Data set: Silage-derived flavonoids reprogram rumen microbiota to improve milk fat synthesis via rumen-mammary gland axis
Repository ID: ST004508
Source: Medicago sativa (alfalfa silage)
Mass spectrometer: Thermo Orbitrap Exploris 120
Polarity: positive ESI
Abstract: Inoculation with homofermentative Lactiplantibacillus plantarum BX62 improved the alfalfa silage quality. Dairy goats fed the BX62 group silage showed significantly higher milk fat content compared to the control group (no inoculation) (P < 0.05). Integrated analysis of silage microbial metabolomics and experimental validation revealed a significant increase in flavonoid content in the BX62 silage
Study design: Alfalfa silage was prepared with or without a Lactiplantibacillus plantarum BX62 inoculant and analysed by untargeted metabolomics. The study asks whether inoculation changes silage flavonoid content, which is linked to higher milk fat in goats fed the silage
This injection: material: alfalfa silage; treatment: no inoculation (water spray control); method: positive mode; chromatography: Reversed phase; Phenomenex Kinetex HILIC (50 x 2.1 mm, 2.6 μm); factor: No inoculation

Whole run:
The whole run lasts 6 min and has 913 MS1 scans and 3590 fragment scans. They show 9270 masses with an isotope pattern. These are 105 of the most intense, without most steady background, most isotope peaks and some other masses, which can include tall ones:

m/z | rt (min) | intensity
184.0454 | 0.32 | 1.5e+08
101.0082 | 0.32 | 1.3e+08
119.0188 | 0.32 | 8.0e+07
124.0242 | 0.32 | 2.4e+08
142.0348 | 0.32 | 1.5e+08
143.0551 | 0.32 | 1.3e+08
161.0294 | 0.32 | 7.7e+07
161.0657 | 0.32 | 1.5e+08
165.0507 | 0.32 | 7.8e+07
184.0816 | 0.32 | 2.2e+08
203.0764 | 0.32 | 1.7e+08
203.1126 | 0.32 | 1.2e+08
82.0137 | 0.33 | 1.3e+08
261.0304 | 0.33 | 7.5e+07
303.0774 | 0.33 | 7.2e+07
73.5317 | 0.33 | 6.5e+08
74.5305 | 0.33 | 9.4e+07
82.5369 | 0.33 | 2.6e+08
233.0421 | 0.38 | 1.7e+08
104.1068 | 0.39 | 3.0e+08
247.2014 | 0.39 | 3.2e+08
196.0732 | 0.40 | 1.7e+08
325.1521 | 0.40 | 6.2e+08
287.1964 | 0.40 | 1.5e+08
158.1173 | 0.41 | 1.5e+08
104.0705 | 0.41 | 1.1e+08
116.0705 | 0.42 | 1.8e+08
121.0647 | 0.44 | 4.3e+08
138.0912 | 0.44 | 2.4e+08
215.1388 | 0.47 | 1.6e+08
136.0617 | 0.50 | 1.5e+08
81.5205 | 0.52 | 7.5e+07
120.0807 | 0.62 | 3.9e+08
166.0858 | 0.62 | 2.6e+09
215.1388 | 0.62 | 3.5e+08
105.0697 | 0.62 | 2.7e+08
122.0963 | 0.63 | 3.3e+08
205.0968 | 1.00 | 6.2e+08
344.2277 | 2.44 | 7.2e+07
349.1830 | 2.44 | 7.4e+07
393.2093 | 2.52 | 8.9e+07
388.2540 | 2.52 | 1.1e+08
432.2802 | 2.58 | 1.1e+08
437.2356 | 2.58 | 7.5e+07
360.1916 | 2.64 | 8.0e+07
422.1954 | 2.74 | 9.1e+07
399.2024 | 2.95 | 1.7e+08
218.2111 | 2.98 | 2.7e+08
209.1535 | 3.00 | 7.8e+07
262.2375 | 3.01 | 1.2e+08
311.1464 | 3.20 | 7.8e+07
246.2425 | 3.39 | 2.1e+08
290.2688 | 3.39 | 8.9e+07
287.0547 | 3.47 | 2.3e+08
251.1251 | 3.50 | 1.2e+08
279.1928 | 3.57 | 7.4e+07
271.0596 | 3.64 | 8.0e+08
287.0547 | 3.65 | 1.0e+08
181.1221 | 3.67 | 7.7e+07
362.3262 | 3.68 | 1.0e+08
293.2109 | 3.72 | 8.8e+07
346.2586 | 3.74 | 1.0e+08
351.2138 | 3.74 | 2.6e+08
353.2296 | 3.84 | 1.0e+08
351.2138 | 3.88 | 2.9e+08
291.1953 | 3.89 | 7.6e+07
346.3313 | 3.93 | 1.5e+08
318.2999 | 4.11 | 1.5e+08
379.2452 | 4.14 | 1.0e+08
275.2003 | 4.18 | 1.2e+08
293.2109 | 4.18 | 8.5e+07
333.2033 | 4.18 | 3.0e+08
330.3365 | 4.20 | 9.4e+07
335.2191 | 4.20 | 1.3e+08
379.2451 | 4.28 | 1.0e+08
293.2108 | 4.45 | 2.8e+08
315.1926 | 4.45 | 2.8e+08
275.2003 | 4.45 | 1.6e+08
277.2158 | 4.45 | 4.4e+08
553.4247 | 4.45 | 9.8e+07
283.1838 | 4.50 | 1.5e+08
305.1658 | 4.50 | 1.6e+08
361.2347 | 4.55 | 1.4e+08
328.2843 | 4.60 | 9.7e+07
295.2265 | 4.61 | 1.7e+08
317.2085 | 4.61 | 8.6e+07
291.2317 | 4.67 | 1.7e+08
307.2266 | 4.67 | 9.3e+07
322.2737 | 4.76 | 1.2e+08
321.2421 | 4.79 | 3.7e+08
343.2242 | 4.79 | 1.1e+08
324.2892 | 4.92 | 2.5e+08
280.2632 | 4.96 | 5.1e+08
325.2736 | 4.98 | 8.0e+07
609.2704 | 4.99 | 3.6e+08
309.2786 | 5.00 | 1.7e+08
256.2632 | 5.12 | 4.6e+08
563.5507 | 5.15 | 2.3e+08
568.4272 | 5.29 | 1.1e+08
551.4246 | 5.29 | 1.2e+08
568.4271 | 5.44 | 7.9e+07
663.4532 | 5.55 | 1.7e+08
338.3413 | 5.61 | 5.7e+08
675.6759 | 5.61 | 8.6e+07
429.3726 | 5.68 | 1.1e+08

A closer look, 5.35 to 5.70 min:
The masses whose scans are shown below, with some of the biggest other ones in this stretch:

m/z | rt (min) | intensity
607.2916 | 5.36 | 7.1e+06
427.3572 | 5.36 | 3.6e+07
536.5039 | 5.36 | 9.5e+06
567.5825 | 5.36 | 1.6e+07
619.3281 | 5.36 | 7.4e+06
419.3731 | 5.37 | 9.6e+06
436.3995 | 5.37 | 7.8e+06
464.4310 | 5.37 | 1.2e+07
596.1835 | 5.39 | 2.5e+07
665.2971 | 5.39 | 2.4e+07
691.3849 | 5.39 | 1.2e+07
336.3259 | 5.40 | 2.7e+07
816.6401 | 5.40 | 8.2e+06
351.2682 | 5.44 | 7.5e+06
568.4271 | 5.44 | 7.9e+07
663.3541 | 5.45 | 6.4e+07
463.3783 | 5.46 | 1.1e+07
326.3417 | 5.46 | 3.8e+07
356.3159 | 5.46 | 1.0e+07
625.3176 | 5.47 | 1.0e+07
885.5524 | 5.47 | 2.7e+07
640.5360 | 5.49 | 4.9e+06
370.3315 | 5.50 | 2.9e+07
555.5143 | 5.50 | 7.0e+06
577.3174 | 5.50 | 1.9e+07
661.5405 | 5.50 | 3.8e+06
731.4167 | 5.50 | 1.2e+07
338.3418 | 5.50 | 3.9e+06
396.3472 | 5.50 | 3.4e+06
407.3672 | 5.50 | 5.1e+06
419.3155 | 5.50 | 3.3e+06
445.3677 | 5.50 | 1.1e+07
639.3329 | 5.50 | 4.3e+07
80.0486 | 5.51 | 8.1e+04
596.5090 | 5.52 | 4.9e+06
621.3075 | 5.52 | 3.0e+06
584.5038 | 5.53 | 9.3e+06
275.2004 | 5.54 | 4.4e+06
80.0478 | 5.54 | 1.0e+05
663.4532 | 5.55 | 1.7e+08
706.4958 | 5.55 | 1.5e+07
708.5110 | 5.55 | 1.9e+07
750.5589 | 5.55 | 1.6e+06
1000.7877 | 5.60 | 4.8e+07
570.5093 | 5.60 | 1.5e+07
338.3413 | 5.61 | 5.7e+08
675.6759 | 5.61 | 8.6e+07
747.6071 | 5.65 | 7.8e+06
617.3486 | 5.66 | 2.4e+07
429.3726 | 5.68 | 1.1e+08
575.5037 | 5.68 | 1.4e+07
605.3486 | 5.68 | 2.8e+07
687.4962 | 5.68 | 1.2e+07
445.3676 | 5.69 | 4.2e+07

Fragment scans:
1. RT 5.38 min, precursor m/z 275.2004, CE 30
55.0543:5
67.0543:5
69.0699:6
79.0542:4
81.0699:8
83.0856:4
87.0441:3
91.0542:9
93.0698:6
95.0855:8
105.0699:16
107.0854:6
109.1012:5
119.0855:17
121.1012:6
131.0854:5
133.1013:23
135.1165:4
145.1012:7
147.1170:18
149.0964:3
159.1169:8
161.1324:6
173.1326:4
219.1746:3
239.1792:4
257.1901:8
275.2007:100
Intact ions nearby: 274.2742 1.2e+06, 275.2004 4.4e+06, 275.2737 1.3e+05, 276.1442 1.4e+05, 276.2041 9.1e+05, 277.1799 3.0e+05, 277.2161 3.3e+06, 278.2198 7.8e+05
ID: Ion formula C18H27O2+; adduct and structure open. Class: Fatty Acyls. May be an in-source fragment.
Peak assignments:
  55.0543 C4H7+
  67.0543 C5H7+
  69.0699 C5H9+
  79.0542 C6H7+
  81.0699 C6H9+
  83.0856 C6H11+
  87.0441 C4H7O2+
  91.0542 C7H7+
  93.0698 C7H9+
  95.0855 C7H11+
  105.0699 C8H9+
  107.0854 C8H11+
  109.1012 C8H13+
  119.0855 C9H11+
  121.1012 C9H13+
  131.0854 C10H11+
  133.1013 C10H13+
  135.1165 C10H15+
  145.1012 C11H13+
  147.1170 C11H15+
  149.0964 C10H13O+
  159.1169 C12H15+
  161.1324 C12H17+
  173.1326 C13H17+
  219.1746 C15H23O+
  239.1792 C18H23+
  257.1901 C18H25O+
  275.2007 precursor

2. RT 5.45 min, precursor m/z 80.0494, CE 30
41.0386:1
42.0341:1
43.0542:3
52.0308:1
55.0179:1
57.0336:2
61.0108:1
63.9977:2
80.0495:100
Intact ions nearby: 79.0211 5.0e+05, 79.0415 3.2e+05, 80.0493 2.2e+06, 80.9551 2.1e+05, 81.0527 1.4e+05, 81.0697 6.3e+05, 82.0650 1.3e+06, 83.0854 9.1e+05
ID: Tentative composition C5H6N+.

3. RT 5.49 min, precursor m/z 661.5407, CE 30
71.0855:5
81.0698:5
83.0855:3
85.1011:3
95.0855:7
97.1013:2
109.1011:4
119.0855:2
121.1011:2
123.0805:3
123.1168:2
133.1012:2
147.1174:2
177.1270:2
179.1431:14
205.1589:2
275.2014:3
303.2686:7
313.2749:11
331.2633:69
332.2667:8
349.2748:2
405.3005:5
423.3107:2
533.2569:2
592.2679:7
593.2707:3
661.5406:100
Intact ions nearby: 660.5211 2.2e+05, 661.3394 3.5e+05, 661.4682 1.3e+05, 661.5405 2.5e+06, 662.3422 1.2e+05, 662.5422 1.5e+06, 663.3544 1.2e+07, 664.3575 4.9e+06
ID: Ranked ion formulas (unconfirmed): C41H73O6+, score 0.70. Top candidate: [M+H]+ of C41H72O6. Under C41H73O6+: assigned product ions: 405.3005 C25H41O4+, 331.2633 C22H35O2+, 303.2686 C21H35O+, 179.1431 C12H19O+, 109.1011 C8H13+, 95.0855 C7H11+, 85.1011 C6H13+, 83.0855 C6H11+, 81.0698 C6H9+, 71.0855 C5H11+.

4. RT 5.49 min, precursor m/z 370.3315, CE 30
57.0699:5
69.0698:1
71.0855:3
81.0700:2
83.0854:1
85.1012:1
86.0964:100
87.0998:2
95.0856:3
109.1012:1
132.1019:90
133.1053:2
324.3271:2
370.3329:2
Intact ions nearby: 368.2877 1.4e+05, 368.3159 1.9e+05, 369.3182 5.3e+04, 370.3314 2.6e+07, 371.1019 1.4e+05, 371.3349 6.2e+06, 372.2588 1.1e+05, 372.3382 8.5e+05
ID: Likely formula C22H43NO3 ([M+H]+, ion C22H44NO3+). Class: Carboxylic acids and derivatives.
Peak assignments:
  57.0699 C4H9+
  86.0964 C5H12N+
  132.1019 C6H14NO2+
  370.3329 precursor

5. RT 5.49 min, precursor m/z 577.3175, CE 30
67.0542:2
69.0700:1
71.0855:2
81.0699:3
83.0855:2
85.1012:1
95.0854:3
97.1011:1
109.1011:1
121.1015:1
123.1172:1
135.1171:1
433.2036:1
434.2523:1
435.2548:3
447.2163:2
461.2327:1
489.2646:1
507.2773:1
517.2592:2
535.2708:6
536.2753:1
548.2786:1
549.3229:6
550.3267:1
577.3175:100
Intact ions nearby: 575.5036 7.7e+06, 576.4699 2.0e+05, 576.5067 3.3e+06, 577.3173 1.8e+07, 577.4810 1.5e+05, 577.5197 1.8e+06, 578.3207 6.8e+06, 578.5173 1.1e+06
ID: Precursor loses CO to 549.3229, C3H6 to 535.2708. Small ions: 135.1171 C10H15+, 123.1172 C9H15+, 121.1015 C9H13+, 109.1011 C8H13+, 97.1011 C7H13+, 95.0854 C7H11+, 85.1012 C6H13+, 83.0855 C6H11+, 81.0699 C6H9+, 71.0855 C5H11+, 69.0700 C5H9+, 67.0542 C5H7+. Ranked ion formulas (unconfirmed): C36H41N4O3+, score 0.10.

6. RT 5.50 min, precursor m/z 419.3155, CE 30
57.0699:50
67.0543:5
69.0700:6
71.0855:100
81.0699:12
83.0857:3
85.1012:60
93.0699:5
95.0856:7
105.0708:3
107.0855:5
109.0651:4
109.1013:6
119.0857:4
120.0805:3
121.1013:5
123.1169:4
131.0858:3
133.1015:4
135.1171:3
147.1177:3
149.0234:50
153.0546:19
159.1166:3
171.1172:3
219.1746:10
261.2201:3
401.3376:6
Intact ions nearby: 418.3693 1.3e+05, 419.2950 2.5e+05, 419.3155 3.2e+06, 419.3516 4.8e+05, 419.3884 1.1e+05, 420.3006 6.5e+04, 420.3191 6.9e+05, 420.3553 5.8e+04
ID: Ion formula C26H43O4+; adduct and structure open. Class: Benzene and substituted derivatives.
Peak assignments:
  57.0699 C4H9+
  67.0543 C5H7+
  69.0700 C5H9+
  71.0855 C5H11+
  81.0699 C6H9+
  85.1012 C6H13+
  93.0699 C7H9+
  95.0856 C7H11+
  107.0855 C8H11+
  109.0651 C7H9O+
  109.1013 C8H13+
  121.1013 C9H13+
  133.1015 C10H13+
  149.0234 C8H5O3+
  153.0546 C8H9O3+
  219.1746 C15H23O+

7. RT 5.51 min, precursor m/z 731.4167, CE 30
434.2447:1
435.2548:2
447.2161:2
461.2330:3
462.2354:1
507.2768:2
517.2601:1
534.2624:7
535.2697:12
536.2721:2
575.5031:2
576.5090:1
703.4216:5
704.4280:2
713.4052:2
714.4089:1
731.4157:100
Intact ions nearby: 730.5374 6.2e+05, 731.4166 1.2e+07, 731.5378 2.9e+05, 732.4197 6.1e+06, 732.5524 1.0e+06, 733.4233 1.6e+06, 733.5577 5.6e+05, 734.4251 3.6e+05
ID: Precursor loses H2O to 713.4052, CO to 703.4216. Ranked ion formulas (unconfirmed): C45H55N4O5+, score 0.30.

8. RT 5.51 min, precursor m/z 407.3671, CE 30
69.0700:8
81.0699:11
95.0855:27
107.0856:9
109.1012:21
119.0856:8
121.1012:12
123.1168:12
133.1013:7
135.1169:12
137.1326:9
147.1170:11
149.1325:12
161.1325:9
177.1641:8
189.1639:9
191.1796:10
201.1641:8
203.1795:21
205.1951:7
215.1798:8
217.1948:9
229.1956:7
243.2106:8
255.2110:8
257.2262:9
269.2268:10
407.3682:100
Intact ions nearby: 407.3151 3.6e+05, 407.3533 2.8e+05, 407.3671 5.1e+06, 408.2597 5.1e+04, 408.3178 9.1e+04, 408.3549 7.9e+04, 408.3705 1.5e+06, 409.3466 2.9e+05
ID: Ion formula C30H47+; adduct and structure open.
Peak assignments:
  69.0700 C5H9+
  81.0699 C6H9+
  95.0855 C7H11+
  107.0856 C8H11+
  109.1012 C8H13+
  119.0856 C9H11+
  121.1012 C9H13+
  123.1168 C9H15+
  133.1013 C10H13+
  135.1169 C10H15+
  137.1326 C10H17+
  147.1170 C11H15+
  149.1325 C11H17+
  161.1325 C12H17+
  177.1641 C13H21+
  189.1639 C14H21+
  191.1796 C14H23+
  201.1641 C15H21+
  203.1795 C15H23+
  205.1951 C15H25+
  215.1798 C16H23+
  217.1948 C16H25+
  229.1956 C17H25+
  243.2106 C18H27+
  255.2110 C19H27+
  257.2262 C19H29+
  269.2268 C20H29+
  407.3682 precursor

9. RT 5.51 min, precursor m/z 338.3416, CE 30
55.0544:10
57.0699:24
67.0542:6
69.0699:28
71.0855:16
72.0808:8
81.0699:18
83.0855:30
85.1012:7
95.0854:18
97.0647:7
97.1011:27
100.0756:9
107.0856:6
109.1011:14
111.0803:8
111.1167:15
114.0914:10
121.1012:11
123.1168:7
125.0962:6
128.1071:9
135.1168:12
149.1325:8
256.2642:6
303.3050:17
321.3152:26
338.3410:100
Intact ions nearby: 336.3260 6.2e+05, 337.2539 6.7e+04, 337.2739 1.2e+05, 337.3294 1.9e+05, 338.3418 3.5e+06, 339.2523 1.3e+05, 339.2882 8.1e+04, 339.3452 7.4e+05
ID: Likely formula C22H43NO ([M+H]+, ion C22H44NO+). Class: Fatty Acyls.
Peak assignments:
  55.0544 C4H7+
  57.0699 C4H9+
  67.0542 C5H7+
  69.0699 C5H9+
  71.0855 C5H11+
  72.0808 C4H10N+
  81.0699 C6H9+
  83.0855 C6H11+
  85.1012 C6H13+
  95.0854 C7H11+
  97.0647 C6H9O+
  97.1011 C7H13+
  100.0756 C5H10NO+
  107.0856 C8H11+
  109.1011 C8H13+
  111.0803 C7H11O+
  111.1167 C8H15+
  114.0914 C6H12NO+
  121.1012 C9H13+
  123.1168 C9H15+
  125.0962 C8H13O+
  128.1071 C7H14NO+
  135.1168 C10H15+
  149.1325 C11H17+
  256.2642 C16H34NO+
  303.3050 C22H39+
  321.3152 C22H41O+
  338.3410 precursor

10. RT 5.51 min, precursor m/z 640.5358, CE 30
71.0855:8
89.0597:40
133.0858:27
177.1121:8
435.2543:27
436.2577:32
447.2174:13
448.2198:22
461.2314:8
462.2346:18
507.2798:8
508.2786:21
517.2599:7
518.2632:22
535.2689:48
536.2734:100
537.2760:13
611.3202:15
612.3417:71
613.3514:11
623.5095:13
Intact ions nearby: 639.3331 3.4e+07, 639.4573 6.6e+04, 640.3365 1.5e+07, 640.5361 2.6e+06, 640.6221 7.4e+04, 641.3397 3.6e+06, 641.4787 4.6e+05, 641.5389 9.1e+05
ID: Ion formula C34H74NO9+; adduct and structure open. This scan alone may not settle the call. The spectrum may be mixed.

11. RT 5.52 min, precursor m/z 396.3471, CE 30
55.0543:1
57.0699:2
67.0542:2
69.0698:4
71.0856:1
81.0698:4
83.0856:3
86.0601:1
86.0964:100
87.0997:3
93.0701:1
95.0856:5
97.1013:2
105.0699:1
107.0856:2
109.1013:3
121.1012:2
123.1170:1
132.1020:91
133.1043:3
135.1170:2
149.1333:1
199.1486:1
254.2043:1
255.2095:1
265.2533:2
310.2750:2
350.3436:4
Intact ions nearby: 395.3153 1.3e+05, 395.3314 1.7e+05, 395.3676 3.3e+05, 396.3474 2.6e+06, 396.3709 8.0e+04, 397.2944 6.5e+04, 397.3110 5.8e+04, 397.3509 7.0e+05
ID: Lipid FA 18:1 amide of leucine (C24H45NO3, [M+H]+), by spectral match. Belongs to N-acyl amide.
Peak assignments:
  81.0698 C6H9+
  83.0856 C6H11+
  86.0964 C5H12N+
  93.0701 C7H9+
  95.0856 C7H11+
  97.1013 C7H13+
  107.0856 C8H11+
  109.1013 C8H13+
  121.1012 C9H13+
  123.1170 C9H15+
  132.1020 C6H14NO2+
  135.1170 C10H15+
  149.1333 C11H17+
  265.2533 C18H33O+

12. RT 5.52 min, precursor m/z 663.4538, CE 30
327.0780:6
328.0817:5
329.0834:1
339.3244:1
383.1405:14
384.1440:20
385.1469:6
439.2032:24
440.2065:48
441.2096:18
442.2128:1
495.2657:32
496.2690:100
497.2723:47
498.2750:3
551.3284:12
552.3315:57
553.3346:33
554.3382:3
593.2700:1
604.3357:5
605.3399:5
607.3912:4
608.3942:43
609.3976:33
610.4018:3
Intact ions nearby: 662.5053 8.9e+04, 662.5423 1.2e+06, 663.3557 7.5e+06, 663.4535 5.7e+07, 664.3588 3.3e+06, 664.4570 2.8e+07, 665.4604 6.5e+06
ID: Tentative composition C42H64O4P+.

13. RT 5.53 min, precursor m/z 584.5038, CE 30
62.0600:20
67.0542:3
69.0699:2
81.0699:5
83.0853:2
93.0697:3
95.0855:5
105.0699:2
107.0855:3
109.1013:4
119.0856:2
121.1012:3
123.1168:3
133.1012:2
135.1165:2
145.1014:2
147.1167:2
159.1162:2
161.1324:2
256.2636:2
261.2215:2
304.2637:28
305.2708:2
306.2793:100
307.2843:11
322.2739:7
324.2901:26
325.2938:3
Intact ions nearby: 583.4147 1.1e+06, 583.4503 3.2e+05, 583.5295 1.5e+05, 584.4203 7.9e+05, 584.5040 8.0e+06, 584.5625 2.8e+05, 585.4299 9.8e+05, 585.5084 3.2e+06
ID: Likely formula C38H65NO3 ([M+H]+, ion C38H66NO3+).
Peak assignments:
  62.0600 C2H8NO+
  81.0699 C6H9+
  95.0855 C7H11+
  304.2637 C20H34NO+
  306.2793 C20H36NO+
  322.2739 C20H36NO2+
  324.2901 C20H38NO2+
Chance of each structure for C38H65NO3 [M+H]+:
  CCC=CCC=CCC=CCCCCCCCC(=O)OCCNC(=O)CCCCCCCC=CCC=CCCCCC (in silico): 0.10
  CCC=CCC=CCC=CCCCCCCCC(=O)N(CCO)C(=O)CCCCCCCC=CCC=CCCCCC (in silico): 0.05
  other: 0.85

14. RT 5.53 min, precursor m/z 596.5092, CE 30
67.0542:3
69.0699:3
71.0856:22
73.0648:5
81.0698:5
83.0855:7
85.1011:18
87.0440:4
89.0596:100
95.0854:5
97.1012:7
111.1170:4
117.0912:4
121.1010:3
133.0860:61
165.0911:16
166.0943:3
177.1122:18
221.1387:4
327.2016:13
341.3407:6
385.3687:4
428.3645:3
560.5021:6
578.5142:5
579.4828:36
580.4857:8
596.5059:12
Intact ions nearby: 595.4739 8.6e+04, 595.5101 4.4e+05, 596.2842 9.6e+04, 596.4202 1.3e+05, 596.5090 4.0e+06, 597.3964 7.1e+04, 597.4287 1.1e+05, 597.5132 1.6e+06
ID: Likely formula C32H66O8 ([M+NH4]+, ion C32H70NO8+). Class: Organooxygen compounds.
Peak assignments:
  71.0856 C5H11+
  73.0648 C4H9O+
  81.0698 C6H9+
  83.0855 C6H11+
  85.1011 C6H13+
  95.0854 C7H11+
  97.1012 C7H13+
  111.1170 C8H15+
  165.0911 C10H13O2+
  327.2016 C14H31O8+
  579.4828 C32H67O8+
  596.5059 precursor
Chance of each structure for C32H66O8 [M+NH4]+:
  CCCCCCCCCCCCCCCCCCOCCOCCOCCOCCOCCOCCOCCO: 0.51
  other: 0.49

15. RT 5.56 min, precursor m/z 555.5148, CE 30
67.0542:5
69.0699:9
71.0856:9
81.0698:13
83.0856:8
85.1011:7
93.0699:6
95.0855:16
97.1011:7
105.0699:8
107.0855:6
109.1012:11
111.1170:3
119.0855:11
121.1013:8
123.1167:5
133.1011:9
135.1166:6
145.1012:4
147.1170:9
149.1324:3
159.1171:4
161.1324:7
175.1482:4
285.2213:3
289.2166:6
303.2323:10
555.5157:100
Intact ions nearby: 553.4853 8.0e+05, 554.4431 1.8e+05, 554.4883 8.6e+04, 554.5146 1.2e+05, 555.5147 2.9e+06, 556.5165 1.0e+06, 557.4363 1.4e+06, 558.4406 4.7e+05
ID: Precursor ion composition C38H67O2+; no structure assigned.
Peak assignments:
  67.0542 C5H7+
  69.0699 C5H9+
  71.0856 C5H11+
  81.0698 C6H9+
  83.0856 C6H11+
  85.1011 C6H13+
  93.0699 C7H9+
  95.0855 C7H11+
  97.1011 C7H13+
  105.0699 C8H9+
  107.0855 C8H11+
  109.1012 C8H13+
  111.1170 C8H15+
  119.0855 C9H11+
  121.1013 C9H13+
  123.1167 C9H15+
  133.1011 C10H13+
  135.1166 C10H15+
  145.1012 C11H13+
  147.1170 C11H15+
  149.1324 C11H17+
  159.1171 C12H15+
  161.1324 C12H17+
  175.1482 C13H19+
  285.2213 C20H29O+
  289.2166 C19H29O2+
  303.2323 C20H31O2+
  555.5157 precursor

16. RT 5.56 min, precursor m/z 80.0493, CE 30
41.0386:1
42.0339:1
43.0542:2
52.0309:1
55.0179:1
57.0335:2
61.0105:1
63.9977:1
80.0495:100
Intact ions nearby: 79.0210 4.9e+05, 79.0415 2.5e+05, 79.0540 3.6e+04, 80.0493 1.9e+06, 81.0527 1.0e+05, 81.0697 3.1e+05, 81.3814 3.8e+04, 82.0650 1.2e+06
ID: Tentative composition C5H6N+.

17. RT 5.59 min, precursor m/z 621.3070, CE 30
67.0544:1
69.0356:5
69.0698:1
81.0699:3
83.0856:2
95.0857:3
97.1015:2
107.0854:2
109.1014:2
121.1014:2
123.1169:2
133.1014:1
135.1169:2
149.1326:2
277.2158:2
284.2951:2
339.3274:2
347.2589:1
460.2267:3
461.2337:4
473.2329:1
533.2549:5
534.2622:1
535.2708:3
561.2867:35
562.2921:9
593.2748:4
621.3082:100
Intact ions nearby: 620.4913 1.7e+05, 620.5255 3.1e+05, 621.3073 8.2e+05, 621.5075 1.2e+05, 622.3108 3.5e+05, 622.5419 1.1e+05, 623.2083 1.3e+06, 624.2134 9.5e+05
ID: Likely formula C37H40N4O5 ([M+H]+, ion C37H41N4O5+). Class: Tetrapyrroles and derivatives.
Peak assignments:
  67.0544 C5H7+
  69.0698 C5H9+
  81.0699 C6H9+
  83.0856 C6H11+
  95.0857 C7H11+
  97.1015 C7H13+
  107.0854 C8H11+
  109.1014 C8H13+
  121.1014 C9H13+
  123.1169 C9H15+
  135.1169 C10H15+
  149.1326 C11H17+
  277.2158 C18H29O2+
  460.2267 C32H30NO2+
  533.2549 C33H33N4O3+
  535.2708 C33H35N4O3+
  561.2867 C35H37N4O3+
  593.2748 C35H37N4O5+
  621.3082 precursor
Chance of each structure for C37H40N4O5 [M+H]+:
  C=Cc1c(C)c2cc3nc(c4c5[nH]c(cc6nc(cc1[nH]2)C(C)=C6CC)c(C)c5C(=C)C4(O)C(=O)OC)C(CCC(=O)OCC)C3: 0.07
  CCC1=C(C)C2=NC1=CC1=C(C)C3=C(O)CC(=C4NC(=CC5=NC(=C2)C(C=CCOC(C)=O)=C5C)C(C)C4CCC(=O)OC)C3=N1: 0.06
  other: 0.87

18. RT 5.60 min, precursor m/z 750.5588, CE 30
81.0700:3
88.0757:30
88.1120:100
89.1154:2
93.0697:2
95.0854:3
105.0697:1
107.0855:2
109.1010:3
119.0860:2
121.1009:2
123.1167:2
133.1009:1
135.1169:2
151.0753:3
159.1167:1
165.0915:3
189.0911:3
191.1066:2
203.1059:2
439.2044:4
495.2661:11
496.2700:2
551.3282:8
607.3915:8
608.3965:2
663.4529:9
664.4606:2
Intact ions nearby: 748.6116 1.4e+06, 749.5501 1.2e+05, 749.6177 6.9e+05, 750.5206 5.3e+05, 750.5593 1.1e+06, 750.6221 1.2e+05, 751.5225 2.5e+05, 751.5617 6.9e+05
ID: Small ions: 88.1120 C5H14N+, 88.0757 C4H10NO+.

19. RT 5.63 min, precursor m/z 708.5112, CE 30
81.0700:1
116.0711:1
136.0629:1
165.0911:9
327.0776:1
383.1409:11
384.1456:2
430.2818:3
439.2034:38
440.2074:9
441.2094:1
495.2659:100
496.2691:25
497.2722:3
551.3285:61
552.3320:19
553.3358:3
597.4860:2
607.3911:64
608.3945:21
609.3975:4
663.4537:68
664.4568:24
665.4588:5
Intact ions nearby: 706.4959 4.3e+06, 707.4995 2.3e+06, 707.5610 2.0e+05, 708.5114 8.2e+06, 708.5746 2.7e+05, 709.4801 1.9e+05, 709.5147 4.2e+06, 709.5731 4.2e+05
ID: Precursor loses C2H7N to 663.4537. Small ions: 165.0911 C10H13O2+. Ranked ion formulas (unconfirmed): C44H71NO4P+, score 0.26.

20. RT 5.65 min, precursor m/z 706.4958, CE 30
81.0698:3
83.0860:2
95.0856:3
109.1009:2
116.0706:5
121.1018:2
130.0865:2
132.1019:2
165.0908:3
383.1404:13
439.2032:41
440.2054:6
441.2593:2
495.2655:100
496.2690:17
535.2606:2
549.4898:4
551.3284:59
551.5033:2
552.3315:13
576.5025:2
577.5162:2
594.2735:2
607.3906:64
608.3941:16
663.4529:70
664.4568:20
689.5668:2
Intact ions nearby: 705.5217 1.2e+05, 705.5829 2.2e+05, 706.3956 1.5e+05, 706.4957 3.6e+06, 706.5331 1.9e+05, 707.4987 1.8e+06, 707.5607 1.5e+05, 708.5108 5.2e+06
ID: Small ions: 116.0706 C5H10NO2+. Ranked ion formulas (unconfirmed): C44H69NO4P+, score 0.20.

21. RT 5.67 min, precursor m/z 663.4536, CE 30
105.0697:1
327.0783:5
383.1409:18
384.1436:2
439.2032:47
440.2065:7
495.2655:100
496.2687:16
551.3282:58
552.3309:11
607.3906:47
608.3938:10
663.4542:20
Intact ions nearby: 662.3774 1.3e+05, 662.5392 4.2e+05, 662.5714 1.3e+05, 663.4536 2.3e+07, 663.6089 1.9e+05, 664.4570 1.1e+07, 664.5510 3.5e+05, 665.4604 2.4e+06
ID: Level 2: Tris(2,4-di-tert-butylphenyl)phosphate | C42H63O4P | [M+H]+ | CC(C)(C)c1ccc(OP(=O)(Oc2ccc(C(C)(C)C)cc2C(C)(C)C)Oc2ccc(C(C)(C)C)cc2C(C)(C)C)c(C(C)(C)C)c1. Compound class: Organic phosphoric acids and derivatives.
Peak assignments:
  327.0783 C18H16O4P+
  383.1409 C22H24O4P+
  439.2032 C26H32O4P+
  495.2655 C30H40O4P+
  551.3282 C34H48O4P+
  607.3906 C38H56O4P+
  663.4542 precursor

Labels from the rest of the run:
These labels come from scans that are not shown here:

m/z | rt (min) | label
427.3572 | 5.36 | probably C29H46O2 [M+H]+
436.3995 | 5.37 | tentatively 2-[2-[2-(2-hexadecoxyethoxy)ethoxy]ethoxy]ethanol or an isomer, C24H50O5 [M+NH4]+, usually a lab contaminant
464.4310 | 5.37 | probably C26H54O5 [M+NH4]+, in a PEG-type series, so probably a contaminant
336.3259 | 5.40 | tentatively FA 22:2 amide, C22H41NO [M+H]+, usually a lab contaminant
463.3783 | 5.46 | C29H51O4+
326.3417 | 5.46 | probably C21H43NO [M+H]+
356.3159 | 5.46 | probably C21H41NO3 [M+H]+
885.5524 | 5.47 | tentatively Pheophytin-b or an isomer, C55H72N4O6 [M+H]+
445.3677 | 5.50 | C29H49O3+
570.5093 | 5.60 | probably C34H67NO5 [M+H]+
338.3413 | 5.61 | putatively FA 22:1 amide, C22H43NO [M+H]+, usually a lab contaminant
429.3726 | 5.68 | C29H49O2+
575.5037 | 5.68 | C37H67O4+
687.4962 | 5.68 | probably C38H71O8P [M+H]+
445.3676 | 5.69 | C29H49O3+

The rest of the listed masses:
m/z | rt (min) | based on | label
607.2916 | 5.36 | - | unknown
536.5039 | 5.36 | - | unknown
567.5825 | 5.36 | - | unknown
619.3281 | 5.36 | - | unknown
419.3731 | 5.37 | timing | probably [M+H]+ of the molecule that gives 436.3995 (C24H50O5), usually a lab contaminant
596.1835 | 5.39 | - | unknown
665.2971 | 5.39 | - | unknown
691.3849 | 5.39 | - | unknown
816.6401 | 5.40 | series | probably a PEG-type polymer or detergent, one of a series with steps of C2H4O
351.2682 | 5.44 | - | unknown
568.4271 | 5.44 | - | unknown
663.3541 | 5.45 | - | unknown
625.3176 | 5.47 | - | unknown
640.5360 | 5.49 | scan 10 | probably C34H74NO9+ (the spectrum may be mixed), in a PEG-type series, so probably a contaminant
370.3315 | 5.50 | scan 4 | probably C22H43NO3 [M+H]+
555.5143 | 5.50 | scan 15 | C38H67O2+
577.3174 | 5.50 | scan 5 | unknown
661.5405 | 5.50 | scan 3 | unknown
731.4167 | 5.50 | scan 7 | unknown
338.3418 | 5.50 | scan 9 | probably C22H43NO [M+H]+
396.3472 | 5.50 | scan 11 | putatively FA 18:1 amide of leucine, C24H45NO3 [M+H]+
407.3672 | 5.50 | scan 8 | C30H47+
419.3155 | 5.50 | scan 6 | C26H43O4+
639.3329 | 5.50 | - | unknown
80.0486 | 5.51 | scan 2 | tentatively C5H6N+
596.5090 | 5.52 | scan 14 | probably C32H66O8 [M+NH4]+, in a PEG-type series, so probably a contaminant
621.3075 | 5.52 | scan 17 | probably C37H40N4O5 [M+H]+
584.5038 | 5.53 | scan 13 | probably C38H65NO3 [M+H]+
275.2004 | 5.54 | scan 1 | C18H27O2+
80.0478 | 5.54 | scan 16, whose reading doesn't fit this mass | unknown
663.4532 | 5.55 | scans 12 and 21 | putatively Tris(2,4-di-tert-butylphenyl)phosphate, C42H63O4P [M+H]+, usually a lab contaminant
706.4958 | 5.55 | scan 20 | unknown
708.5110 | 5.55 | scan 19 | unknown
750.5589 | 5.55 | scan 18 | unknown
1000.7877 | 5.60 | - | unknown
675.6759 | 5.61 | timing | probably [2M+H]+ of the molecule that gives 338.3413 (putatively FA 22:1 amide), usually a lab contaminant
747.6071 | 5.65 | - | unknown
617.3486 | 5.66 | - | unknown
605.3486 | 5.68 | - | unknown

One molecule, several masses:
- At 5.37 min, 2 masses probably come from one molecule, tentatively 2-[2-[2-(2-hexadecoxyethoxy)ethoxy]ethoxy]ethanol or an isomer (C24H50O5), usually a lab contaminant: 436.3995 [M+NH4]+ and 419.3731 [M+H]+.
- At 5.61 min, 2 masses probably come from one molecule, putatively FA 22:1 amide (C22H43NO), usually a lab contaminant: 338.3413 [M+H]+ and 675.6759 [2M+H]+.